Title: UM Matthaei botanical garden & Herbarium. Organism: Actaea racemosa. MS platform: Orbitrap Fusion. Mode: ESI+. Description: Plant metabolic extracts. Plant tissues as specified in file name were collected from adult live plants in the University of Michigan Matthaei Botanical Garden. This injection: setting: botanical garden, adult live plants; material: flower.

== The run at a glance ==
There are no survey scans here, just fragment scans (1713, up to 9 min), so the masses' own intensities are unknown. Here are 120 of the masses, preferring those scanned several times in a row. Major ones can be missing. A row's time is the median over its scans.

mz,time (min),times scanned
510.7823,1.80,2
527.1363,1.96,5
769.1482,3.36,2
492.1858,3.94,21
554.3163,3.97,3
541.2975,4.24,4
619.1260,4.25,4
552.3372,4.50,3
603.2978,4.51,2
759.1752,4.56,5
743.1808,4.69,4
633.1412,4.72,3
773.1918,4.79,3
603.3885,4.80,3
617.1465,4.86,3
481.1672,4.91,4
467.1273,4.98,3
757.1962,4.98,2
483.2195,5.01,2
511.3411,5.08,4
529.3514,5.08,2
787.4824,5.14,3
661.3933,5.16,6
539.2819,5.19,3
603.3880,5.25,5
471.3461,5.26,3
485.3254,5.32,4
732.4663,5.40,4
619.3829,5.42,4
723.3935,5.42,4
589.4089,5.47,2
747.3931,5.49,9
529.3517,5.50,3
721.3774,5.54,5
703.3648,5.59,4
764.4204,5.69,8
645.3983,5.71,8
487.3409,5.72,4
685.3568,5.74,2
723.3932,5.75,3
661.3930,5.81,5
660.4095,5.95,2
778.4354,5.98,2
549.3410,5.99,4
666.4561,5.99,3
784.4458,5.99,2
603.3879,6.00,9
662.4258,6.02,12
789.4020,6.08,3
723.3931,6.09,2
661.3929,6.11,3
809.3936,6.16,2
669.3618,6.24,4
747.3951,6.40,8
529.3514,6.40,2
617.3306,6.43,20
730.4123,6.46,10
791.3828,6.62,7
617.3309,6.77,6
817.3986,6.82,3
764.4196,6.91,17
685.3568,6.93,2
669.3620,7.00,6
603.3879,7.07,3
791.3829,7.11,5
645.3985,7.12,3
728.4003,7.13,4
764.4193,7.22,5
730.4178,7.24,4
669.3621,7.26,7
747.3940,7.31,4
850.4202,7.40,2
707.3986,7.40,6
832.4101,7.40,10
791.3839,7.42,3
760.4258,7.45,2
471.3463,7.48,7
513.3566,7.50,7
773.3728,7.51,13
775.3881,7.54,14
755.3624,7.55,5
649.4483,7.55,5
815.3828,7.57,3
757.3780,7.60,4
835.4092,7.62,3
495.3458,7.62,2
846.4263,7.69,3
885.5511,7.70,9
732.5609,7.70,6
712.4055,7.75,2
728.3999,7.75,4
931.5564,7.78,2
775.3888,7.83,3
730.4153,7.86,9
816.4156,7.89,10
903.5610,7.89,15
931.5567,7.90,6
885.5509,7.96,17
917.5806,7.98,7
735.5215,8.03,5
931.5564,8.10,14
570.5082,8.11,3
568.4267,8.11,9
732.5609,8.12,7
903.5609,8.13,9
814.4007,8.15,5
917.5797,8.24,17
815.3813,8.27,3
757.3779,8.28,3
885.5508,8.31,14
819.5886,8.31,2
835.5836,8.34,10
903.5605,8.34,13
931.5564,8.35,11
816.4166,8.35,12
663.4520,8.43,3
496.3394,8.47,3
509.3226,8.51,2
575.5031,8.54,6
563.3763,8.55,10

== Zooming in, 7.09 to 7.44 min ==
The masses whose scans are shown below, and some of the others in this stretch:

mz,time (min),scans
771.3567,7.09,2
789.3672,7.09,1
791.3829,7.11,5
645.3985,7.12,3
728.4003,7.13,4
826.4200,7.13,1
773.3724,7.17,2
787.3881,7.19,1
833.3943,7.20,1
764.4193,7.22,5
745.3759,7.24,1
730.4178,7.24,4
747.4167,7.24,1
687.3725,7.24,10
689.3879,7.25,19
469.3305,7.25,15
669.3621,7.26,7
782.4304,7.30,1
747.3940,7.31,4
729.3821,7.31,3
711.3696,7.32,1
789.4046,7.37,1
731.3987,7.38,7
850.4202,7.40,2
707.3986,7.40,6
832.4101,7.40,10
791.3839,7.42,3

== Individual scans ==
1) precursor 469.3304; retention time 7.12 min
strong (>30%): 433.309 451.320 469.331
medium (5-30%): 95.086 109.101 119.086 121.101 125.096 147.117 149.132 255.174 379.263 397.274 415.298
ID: Composition C30H45O4+; not identified further. Confidence 1.00.
Annotated peaks:
- 469.331: precursor
- 451.320: C30H43O3+ (loss of H2O)
- 433.309: C30H41O2+ (loss of 2 H2O)
- 415.298: C30H39O+ (loss of 3 H2O)
- 397.274: C26H37O3+ (loss of C4H8O)
- 379.263: C26H35O2+ (loss of C4H10O2)
- 255.174: C18H23O+
- 149.132: C11H17+
- 147.117: C11H15+
- 125.096: C8H13O+
- 119.086: C9H11+
- 109.101: C8H13+
- 95.086: C7H11+

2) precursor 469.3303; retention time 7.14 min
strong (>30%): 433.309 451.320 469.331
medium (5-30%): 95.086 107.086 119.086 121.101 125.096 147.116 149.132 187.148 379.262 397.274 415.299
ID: Composition C30H45O4+; not identified further. Confidence 1.00.
Annotated peaks:
- 469.331: precursor
- 451.320: C30H43O3+ (loss of H2O)
- 433.309: C30H41O2+ (loss of 2 H2O)
- 415.299: C30H39O+ (loss of 3 H2O)
- 397.274: C26H37O3+ (loss of C4H8O)
- 379.262: C26H35O2+ (loss of C4H10O2)
- 149.132: C11H17+
- 147.116: C11H15+
- 125.096: C8H13O+
- 119.086: C9H11+
- 107.086: C8H11+
- 95.086: C7H11+

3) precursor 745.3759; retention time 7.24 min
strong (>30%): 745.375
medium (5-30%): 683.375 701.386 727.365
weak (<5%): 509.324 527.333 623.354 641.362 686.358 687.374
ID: Neutral losses: H2O to 727.365, CO2 to 701.386. Tentative formulas, best first: C42H51F2N4O6+, score 0.72; C47H53O8+, score 0.28. If right, neutral C42H50F2N4O6, [M+H]+. If C42H51F2N4O6+: peaks explained: 727.365 C42H49F2N4O5+, 701.386 C41H51F2N4O4+, 687.374 C40H49F2N4O4+, 686.358 C40H49FN3O6+.

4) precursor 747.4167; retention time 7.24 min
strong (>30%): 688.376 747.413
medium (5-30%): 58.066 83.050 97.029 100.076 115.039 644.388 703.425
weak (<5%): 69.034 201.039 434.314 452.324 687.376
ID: Fragments with one fitting formula: 115.039 C5H7O3+, 100.076 C5H10NO+, 97.029 C5H5O2+, 83.050 C5H7O+, 69.034 C4H5O+, 58.066 C3H8N+.

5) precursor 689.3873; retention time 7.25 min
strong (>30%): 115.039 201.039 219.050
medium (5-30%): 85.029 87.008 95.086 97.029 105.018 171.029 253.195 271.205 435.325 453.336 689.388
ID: Best ion formula, uncertain: C38H57O11+. Confidence 0.51.
Annotated peaks:
- 689.388: precursor
- 453.336: C30H45O3+
- 435.325: C30H43O2+
- 271.205: C19H27O+
- 253.195: C19H25+
- 219.050: C8H11O7+
- 171.029: C7H7O5+
- 115.039: C5H7O3+
- 105.018: C3H5O4+
- 97.029: C5H5O2+
- 95.086: C7H11+
- 87.008: C3H3O3+
- 85.029: C4H5O2+

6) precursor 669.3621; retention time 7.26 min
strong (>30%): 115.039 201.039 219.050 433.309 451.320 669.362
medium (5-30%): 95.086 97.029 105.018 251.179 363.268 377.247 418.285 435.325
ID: Best ion formula, uncertain: C38H53O10+. This ion alone may not settle the call. Confidence 0.74.
Annotated peaks:
- 669.362: precursor
- 451.320: C30H43O3+
- 435.325: C30H43O2+
- 433.309: C30H41O2+
- 377.247: C26H33O2+
- 363.268: C26H35O+
- 251.179: C19H23+
- 219.050: C8H11O7+
- 115.039: C5H7O3+
- 105.018: C3H5O4+
- 97.029: C5H5O2+
- 95.086: C7H11+

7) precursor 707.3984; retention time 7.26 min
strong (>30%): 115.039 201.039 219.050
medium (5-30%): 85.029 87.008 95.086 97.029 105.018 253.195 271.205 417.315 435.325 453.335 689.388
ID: Likely formula C38H58O12 ([M+H]+, ion C38H59O12+). Confidence 0.88.
Annotated peaks:
- 689.388: C38H57O11+ (loss of H2O)
- 453.335: C30H45O3+
- 435.325: C30H43O2+
- 417.315: C30H41O+
- 271.205: C19H27O+
- 253.195: C19H25+
- 219.050: C8H11O7+
- 115.039: C5H7O3+
- 105.018: C3H5O4+
- 97.029: C5H5O2+
- 95.086: C7H11+
- 87.008: C3H3O3+
- 85.029: C4H5O2+
Possible structures for C38H58O12 [M+H]+ (probability):
- CC1C2OC(C)(C)C(O)C2(O)OC2CC3(C)C4CCC5C(C)(C)C(OC6OCC(O)C(O)C6OC(=O)CC(=O)O)CCC56CC46CCC3(C)C21: 9%
- CC1CC2OC3(OC2C(C)(C)O)C1C1(C)CCC24CC25CCC(OC2OCC(O)C(O)C2OC(=O)CC(=O)O)C(C)(C)C5CCC4C1(C)C3O (in silico): 7%
- other: 84%

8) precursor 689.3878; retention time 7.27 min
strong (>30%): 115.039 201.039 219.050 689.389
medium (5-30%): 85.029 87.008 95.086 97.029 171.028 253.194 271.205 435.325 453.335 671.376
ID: Best ion formula, uncertain: C38H57O11+. Confidence 0.51.
Annotated peaks:
- 689.389: precursor
- 453.335: C30H45O3+
- 435.325: C30H43O2+
- 271.205: C19H27O+
- 253.194: C19H25+
- 219.050: C8H11O7+
- 171.028: C7H7O5+
- 115.039: C5H7O3+
- 97.029: C5H5O2+
- 95.086: C7H11+
- 87.008: C3H3O3+
- 85.029: C4H5O2+

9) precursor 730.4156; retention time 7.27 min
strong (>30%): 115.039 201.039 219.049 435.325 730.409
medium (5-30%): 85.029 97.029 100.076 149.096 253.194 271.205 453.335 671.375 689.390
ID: Best ion formula, uncertain: C40H60NO11+. This ion alone may not settle the call. Confidence 0.65.
Annotated peaks:
- 730.409: precursor
- 689.390: C38H57O11+ (loss of C2H3N)
- 453.335: C30H45O3+
- 435.325: C30H43O2+
- 271.205: C19H27O+
- 253.194: C19H25+
- 219.049: C8H11O7+
- 149.096: C10H13O+
- 115.039: C5H7O3+
- 100.076: C5H10NO+
- 97.029: C5H5O2+
- 85.029: C4H5O2+

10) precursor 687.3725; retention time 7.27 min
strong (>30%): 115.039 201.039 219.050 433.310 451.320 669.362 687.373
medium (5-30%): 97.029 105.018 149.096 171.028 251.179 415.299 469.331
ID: Best ion formula, uncertain: C38H55O11+. Confidence 0.76.
Annotated peaks:
- 687.373: precursor
- 669.362: C38H53O10+ (loss of H2O)
- 469.331: C30H45O4+
- 451.320: C30H43O3+
- 433.310: C30H41O2+
- 415.299: C30H39O+
- 251.179: C19H23+
- 219.050: C8H11O7+
- 171.028: C7H7O5+
- 149.096: C10H13O+
- 115.039: C5H7O3+
- 105.018: C3H5O4+
- 97.029: C5H5O2+

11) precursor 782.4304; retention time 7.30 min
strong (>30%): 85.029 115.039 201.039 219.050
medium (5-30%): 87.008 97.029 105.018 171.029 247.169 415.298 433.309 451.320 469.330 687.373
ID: Best ion formula, uncertain: C40H64NO14+. Confidence 0.56.
Annotated peaks:
- 687.373: C38H55O11+
- 469.330: C30H45O4+
- 451.320: C30H43O3+
- 433.309: C30H41O2+
- 247.169: C16H23O2+
- 219.050: C8H11O7+
- 171.029: C7H7O5+
- 115.039: C5H7O3+
- 105.018: C3H5O4+
- 97.029: C5H5O2+
- 87.008: C3H3O3+
- 85.029: C4H5O2+

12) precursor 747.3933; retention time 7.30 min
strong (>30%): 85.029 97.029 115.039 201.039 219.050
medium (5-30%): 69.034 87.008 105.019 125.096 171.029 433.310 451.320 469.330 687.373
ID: Likely formula C40H58O13 ([M+H]+, ion C40H59O13+). Confidence 0.91.
Annotated peaks:
- 687.373: C38H55O11+ (loss of C2H4O2)
- 469.330: C30H45O4+
- 451.320: C30H43O3+
- 433.310: C30H41O2+
- 219.050: C8H11O7+
- 171.029: C7H7O5+
- 125.096: C8H13O+
- 115.039: C5H7O3+
- 105.019: C3H5O4+
- 97.029: C5H5O2+
- 87.008: C3H3O3+
- 85.029: C4H5O2+
- 69.034: C4H5O+

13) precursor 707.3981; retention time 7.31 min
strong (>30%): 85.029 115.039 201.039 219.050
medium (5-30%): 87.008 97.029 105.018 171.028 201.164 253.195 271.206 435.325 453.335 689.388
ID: Likely formula C38H58O12 ([M+H]+, ion C38H59O12+). Confidence 0.88.
Annotated peaks:
- 689.388: C38H57O11+ (loss of H2O)
- 453.335: C30H45O3+
- 435.325: C30H43O2+
- 271.206: C19H27O+
- 253.195: C19H25+
- 219.050: C8H11O7+
- 201.164: C15H21+
- 171.028: C7H7O5+
- 115.039: C5H7O3+
- 105.018: C3H5O4+
- 97.029: C5H5O2+
- 87.008: C3H3O3+
- 85.029: C4H5O2+
Possible structures for C38H58O12 [M+H]+ (probability):
- CC1C2OC(C)(C)C(O)C2(O)OC2CC3(C)C4CCC5C(C)(C)C(OC6OCC(O)C(O)C6OC(=O)CC(=O)O)CCC56CC46CCC3(C)C21: 9%
- CC1CC2OC3(OC2C(C)(C)O)C1C1(C)CCC24CC25CCC(OC2OCC(O)C(O)C2OC(=O)CC(=O)O)C(C)(C)C5CCC4C1(C)C3O (in silico): 7%
- other: 84%

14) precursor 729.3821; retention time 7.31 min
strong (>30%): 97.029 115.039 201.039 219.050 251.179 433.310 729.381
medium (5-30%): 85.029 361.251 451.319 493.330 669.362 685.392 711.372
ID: Neutral losses: H2O to 711.372, CO2 to 685.392, C2H4O2 to 669.362. Tentative formulas, best first: C40H57O12+, score 0.60; C38H58NaO12+, score 0.20; C47H53O7+, score 0.14. If right, neutral C40H56O12, [M+H]+. If C40H57O12+: fragment formulas: 711.372 C40H55O11+, 669.362 C38H53O10+, 493.330 C32H45O4+, 451.319 C30H43O3+, 433.310 C30H41O2+, 361.251 C26H33O+, 251.179 C19H23+, 219.050 C8H11O7+, 115.039 C5H7O3+, 97.029 C5H5O2+, 85.029 C4H5O2+.

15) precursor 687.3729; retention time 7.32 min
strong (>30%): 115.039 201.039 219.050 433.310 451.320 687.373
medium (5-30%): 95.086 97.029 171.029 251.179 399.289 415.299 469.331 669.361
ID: Best ion formula, uncertain: C38H55O11+. Confidence 0.76.
Annotated peaks:
- 687.373: precursor
- 669.361: C38H53O10+ (loss of H2O)
- 469.331: C30H45O4+
- 451.320: C30H43O3+
- 433.310: C30H41O2+
- 415.299: C30H39O+
- 399.289: C26H39O3+
- 251.179: C19H23+
- 219.050: C8H11O7+
- 171.029: C7H7O5+
- 115.039: C5H7O3+
- 97.029: C5H5O2+
- 95.086: C7H11+

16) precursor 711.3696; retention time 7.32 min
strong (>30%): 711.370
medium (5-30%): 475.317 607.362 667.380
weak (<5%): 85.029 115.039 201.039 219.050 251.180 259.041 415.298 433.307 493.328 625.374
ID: Neutral losses: CO2 to 667.380. Fragments with one fitting formula: 115.039 C5H7O3+, 85.029 C4H5O2+. Tentative formulas, best first: C35H55N2O13+, score 0.11.

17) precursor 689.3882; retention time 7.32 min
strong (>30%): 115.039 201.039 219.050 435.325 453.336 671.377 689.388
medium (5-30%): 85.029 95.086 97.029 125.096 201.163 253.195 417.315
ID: Best ion formula, uncertain: C38H57O11+. Confidence 0.51.
Annotated peaks:
- 689.388: precursor
- 671.377: C38H55O10+ (loss of H2O)
- 453.336: C30H45O3+
- 435.325: C30H43O2+
- 417.315: C30H41O+
- 253.195: C19H25+
- 219.050: C8H11O7+
- 201.163: C15H21+
- 125.096: C8H13O+
- 115.039: C5H7O3+
- 97.029: C5H5O2+
- 95.086: C7H11+
- 85.029: C4H5O2+

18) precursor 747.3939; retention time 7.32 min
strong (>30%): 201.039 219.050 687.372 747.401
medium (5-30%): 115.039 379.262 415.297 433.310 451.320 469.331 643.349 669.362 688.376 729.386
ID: Neutral losses: H2O to 729.386, C2H4O2 to 687.372. Tentative formulas, best first: C40H59O13+, score 0.77; C38H60NaO13+, score 0.11. If right, neutral C40H58O13, [M+H]+. If C40H59O13+: assigned ions: 729.386 C40H57O12+, 687.372 C38H55O11+, 669.362 C38H53O10+, 643.349 C36H51O10+, 469.331 C30H45O4+, 451.320 C30H43O3+, 433.310 C30H41O2+, 379.262 C26H35O2+, 219.050 C8H11O7+, 115.039 C5H7O3+.

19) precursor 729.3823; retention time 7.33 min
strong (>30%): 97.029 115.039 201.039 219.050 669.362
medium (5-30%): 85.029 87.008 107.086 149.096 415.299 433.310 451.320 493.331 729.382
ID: Neutral losses: C2H4O2 to 669.362. Fragments with one fitting formula: 115.039 C5H7O3+, 107.086 C8H11+, 97.029 C5H5O2+, 87.008 C3H3O3+, 85.029 C4H5O2+. Tentative formulas, best first: C33H62O15P+, score 0.45; C40H57O12+, score 0.44; C38H58NaO12+, score 0.09.

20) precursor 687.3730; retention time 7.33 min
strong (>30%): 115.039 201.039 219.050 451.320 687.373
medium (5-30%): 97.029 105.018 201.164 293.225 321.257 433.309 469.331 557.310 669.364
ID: Best ion formula, uncertain: C38H55O11+. Confidence 0.76.
Annotated peaks:
- 687.373: precursor
- 669.364: C38H53O10+ (loss of H2O)
- 557.310: C32H45O8+
- 469.331: C30H45O4+
- 451.320: C30H43O3+
- 433.309: C30H41O2+
- 321.257: C24H33+
- 293.225: C22H29+
- 219.050: C8H11O7+
- 201.164: C15H21+
- 115.039: C5H7O3+
- 105.018: C3H5O4+
- 97.029: C5H5O2+

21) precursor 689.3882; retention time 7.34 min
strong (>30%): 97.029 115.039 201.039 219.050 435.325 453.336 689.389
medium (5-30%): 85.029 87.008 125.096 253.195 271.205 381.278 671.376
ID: Best ion formula, uncertain: C38H57O11+. Confidence 0.51.
Annotated peaks:
- 689.389: precursor
- 453.336: C30H45O3+
- 435.325: C30H43O2+
- 381.278: C26H37O2+
- 271.205: C19H27O+
- 253.195: C19H25+
- 219.050: C8H11O7+
- 125.096: C8H13O+
- 115.039: C5H7O3+
- 97.029: C5H5O2+
- 87.008: C3H3O3+
- 85.029: C4H5O2+

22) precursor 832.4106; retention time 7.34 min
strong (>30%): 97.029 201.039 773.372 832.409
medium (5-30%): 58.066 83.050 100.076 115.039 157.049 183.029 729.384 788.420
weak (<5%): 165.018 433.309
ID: Best ion formula, uncertain: C41H63NNaO15+. This ion alone may not settle the call. Confidence 0.52.
Annotated peaks:
- 832.409: precursor
- 788.420: C40H63NNaO13+ (loss of CO2)
- 183.029: C8H7O5+
- 165.018: C8H5O4+
- 157.049: C7H9O4+
- 115.039: C5H7O3+
- 100.076: C5H10NO+
- 97.029: C5H5O2+
- 83.050: C5H7O+
- 58.066: C3H8N+

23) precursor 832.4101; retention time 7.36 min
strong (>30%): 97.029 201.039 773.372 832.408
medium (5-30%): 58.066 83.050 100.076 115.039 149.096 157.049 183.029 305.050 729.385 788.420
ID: Neutral losses: CO2 to 788.420. Fragments with one fitting formula: 115.039 C5H7O3+, 100.076 C5H10NO+, 97.029 C5H5O2+, 83.050 C5H7O+, 58.066 C3H8N+.

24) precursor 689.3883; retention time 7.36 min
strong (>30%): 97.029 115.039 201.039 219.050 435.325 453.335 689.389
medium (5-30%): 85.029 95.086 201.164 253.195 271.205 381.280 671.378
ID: Best ion formula, uncertain: C38H57O11+. Confidence 0.51.
Annotated peaks:
- 689.389: precursor
- 671.378: C38H55O10+ (loss of H2O)
- 453.335: C30H45O3+
- 435.325: C30H43O2+
- 381.280: C26H37O2+
- 271.205: C19H27O+
- 253.195: C19H25+
- 219.050: C8H11O7+
- 201.164: C15H21+
- 115.039: C5H7O3+
- 97.029: C5H5O2+
- 95.086: C7H11+
- 85.029: C4H5O2+

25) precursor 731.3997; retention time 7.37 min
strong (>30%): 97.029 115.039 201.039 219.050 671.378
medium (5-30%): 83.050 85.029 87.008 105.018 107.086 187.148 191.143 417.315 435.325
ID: Best ion formula, uncertain: C40H59O12+. Confidence 0.75.
Annotated peaks:
- 671.378: C38H55O10+ (loss of C2H4O2)
- 435.325: C30H43O2+
- 417.315: C30H41O+
- 219.050: C8H11O7+
- 191.143: C13H19O+
- 115.039: C5H7O3+
- 107.086: C8H11+
- 105.018: C3H5O4+
- 97.029: C5H5O2+
- 87.008: C3H3O3+
- 85.029: C4H5O2+
- 83.050: C5H7O+

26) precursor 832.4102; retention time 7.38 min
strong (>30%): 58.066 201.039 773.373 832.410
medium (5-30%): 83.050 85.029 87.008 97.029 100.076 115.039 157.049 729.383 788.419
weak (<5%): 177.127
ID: Neutral losses: CO2 to 788.419. Fragments with one fitting formula: 115.039 C5H7O3+, 100.076 C5H10NO+, 97.029 C5H5O2+, 87.008 C3H3O3+, 85.029 C4H5O2+, 83.050 C5H7O+, 58.066 C3H8N+.

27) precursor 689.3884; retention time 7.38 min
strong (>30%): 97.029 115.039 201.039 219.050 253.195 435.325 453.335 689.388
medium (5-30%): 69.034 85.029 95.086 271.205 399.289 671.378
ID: Best ion formula, uncertain: C38H57O11+. Confidence 0.51.
Annotated peaks:
- 689.388: precursor
- 671.378: C38H55O10+ (loss of H2O)
- 453.335: C30H45O3+
- 435.325: C30H43O2+
- 399.289: C26H39O3+
- 271.205: C19H27O+
- 253.195: C19H25+
- 219.050: C8H11O7+
- 115.039: C5H7O3+
- 97.029: C5H5O2+
- 95.086: C7H11+
- 85.029: C4H5O2+
- 69.034: C4H5O+

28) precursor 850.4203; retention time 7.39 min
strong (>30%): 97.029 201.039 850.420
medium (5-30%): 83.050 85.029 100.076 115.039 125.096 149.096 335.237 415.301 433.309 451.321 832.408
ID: Neutral losses: H2O to 832.408. Fragments with one fitting formula: 149.096 C10H13O+, 115.039 C5H7O3+, 100.076 C5H10NO+, 97.029 C5H5O2+, 85.029 C4H5O2+, 83.050 C5H7O+.

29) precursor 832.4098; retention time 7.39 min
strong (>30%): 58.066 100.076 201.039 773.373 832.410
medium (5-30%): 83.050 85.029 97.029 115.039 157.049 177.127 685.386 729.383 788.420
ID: Neutral losses: CO2 to 788.420. Fragments with one fitting formula: 115.039 C5H7O3+, 100.076 C5H10NO+, 97.029 C5H5O2+, 85.029 C4H5O2+, 83.050 C5H7O+, 58.066 C3H8N+.

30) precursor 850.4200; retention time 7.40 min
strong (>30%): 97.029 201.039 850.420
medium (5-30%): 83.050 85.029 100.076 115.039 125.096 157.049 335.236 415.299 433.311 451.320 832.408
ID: Best ion formula, uncertain: C43H64NO16+. This ion alone may not settle the call. Confidence 0.63.
Annotated peaks:
- 850.420: precursor
- 451.320: C30H43O3+
- 433.311: C30H41O2+
- 415.299: C30H39O+
- 335.236: C24H31O+
- 157.049: C7H9O4+
- 125.096: C8H13O+
- 115.039: C5H7O3+
- 97.029: C5H5O2+
- 85.029: C4H5O2+
- 83.050: C5H7O+

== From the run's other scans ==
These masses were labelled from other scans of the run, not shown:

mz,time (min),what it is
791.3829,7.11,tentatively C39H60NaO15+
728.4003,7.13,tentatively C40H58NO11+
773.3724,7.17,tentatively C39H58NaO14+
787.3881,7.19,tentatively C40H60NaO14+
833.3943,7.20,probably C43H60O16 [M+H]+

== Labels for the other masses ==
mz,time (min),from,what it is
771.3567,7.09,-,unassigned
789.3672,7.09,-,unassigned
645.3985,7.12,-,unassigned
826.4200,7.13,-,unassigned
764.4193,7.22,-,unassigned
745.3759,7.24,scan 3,unassigned
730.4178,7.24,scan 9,tentatively C40H60NO11+
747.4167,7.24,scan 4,unassigned
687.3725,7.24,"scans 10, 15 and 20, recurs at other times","tentatively C38H55O11+ (perhaps background, or a peak's tail)"
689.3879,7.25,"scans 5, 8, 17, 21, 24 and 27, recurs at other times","tentatively C38H57O11+ (perhaps background, or a peak's tail)"
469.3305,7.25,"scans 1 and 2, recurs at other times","C30H45O4+ (perhaps background, or a peak's tail)"
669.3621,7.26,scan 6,tentatively C38H53O10+
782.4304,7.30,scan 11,tentatively C40H64NO14+
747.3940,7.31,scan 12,probably C40H58O13 [M+H]+
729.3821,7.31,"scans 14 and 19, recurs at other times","unassigned (perhaps background, or a peak's tail)"
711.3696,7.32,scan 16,unassigned
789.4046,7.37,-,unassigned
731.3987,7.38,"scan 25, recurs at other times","tentatively C40H59O12+ (perhaps background, or a peak's tail)"
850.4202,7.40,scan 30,tentatively C43H64NO16+
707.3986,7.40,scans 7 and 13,probably C38H58O12 [M+H]+
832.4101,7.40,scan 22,tentatively C41H63NNaO15+
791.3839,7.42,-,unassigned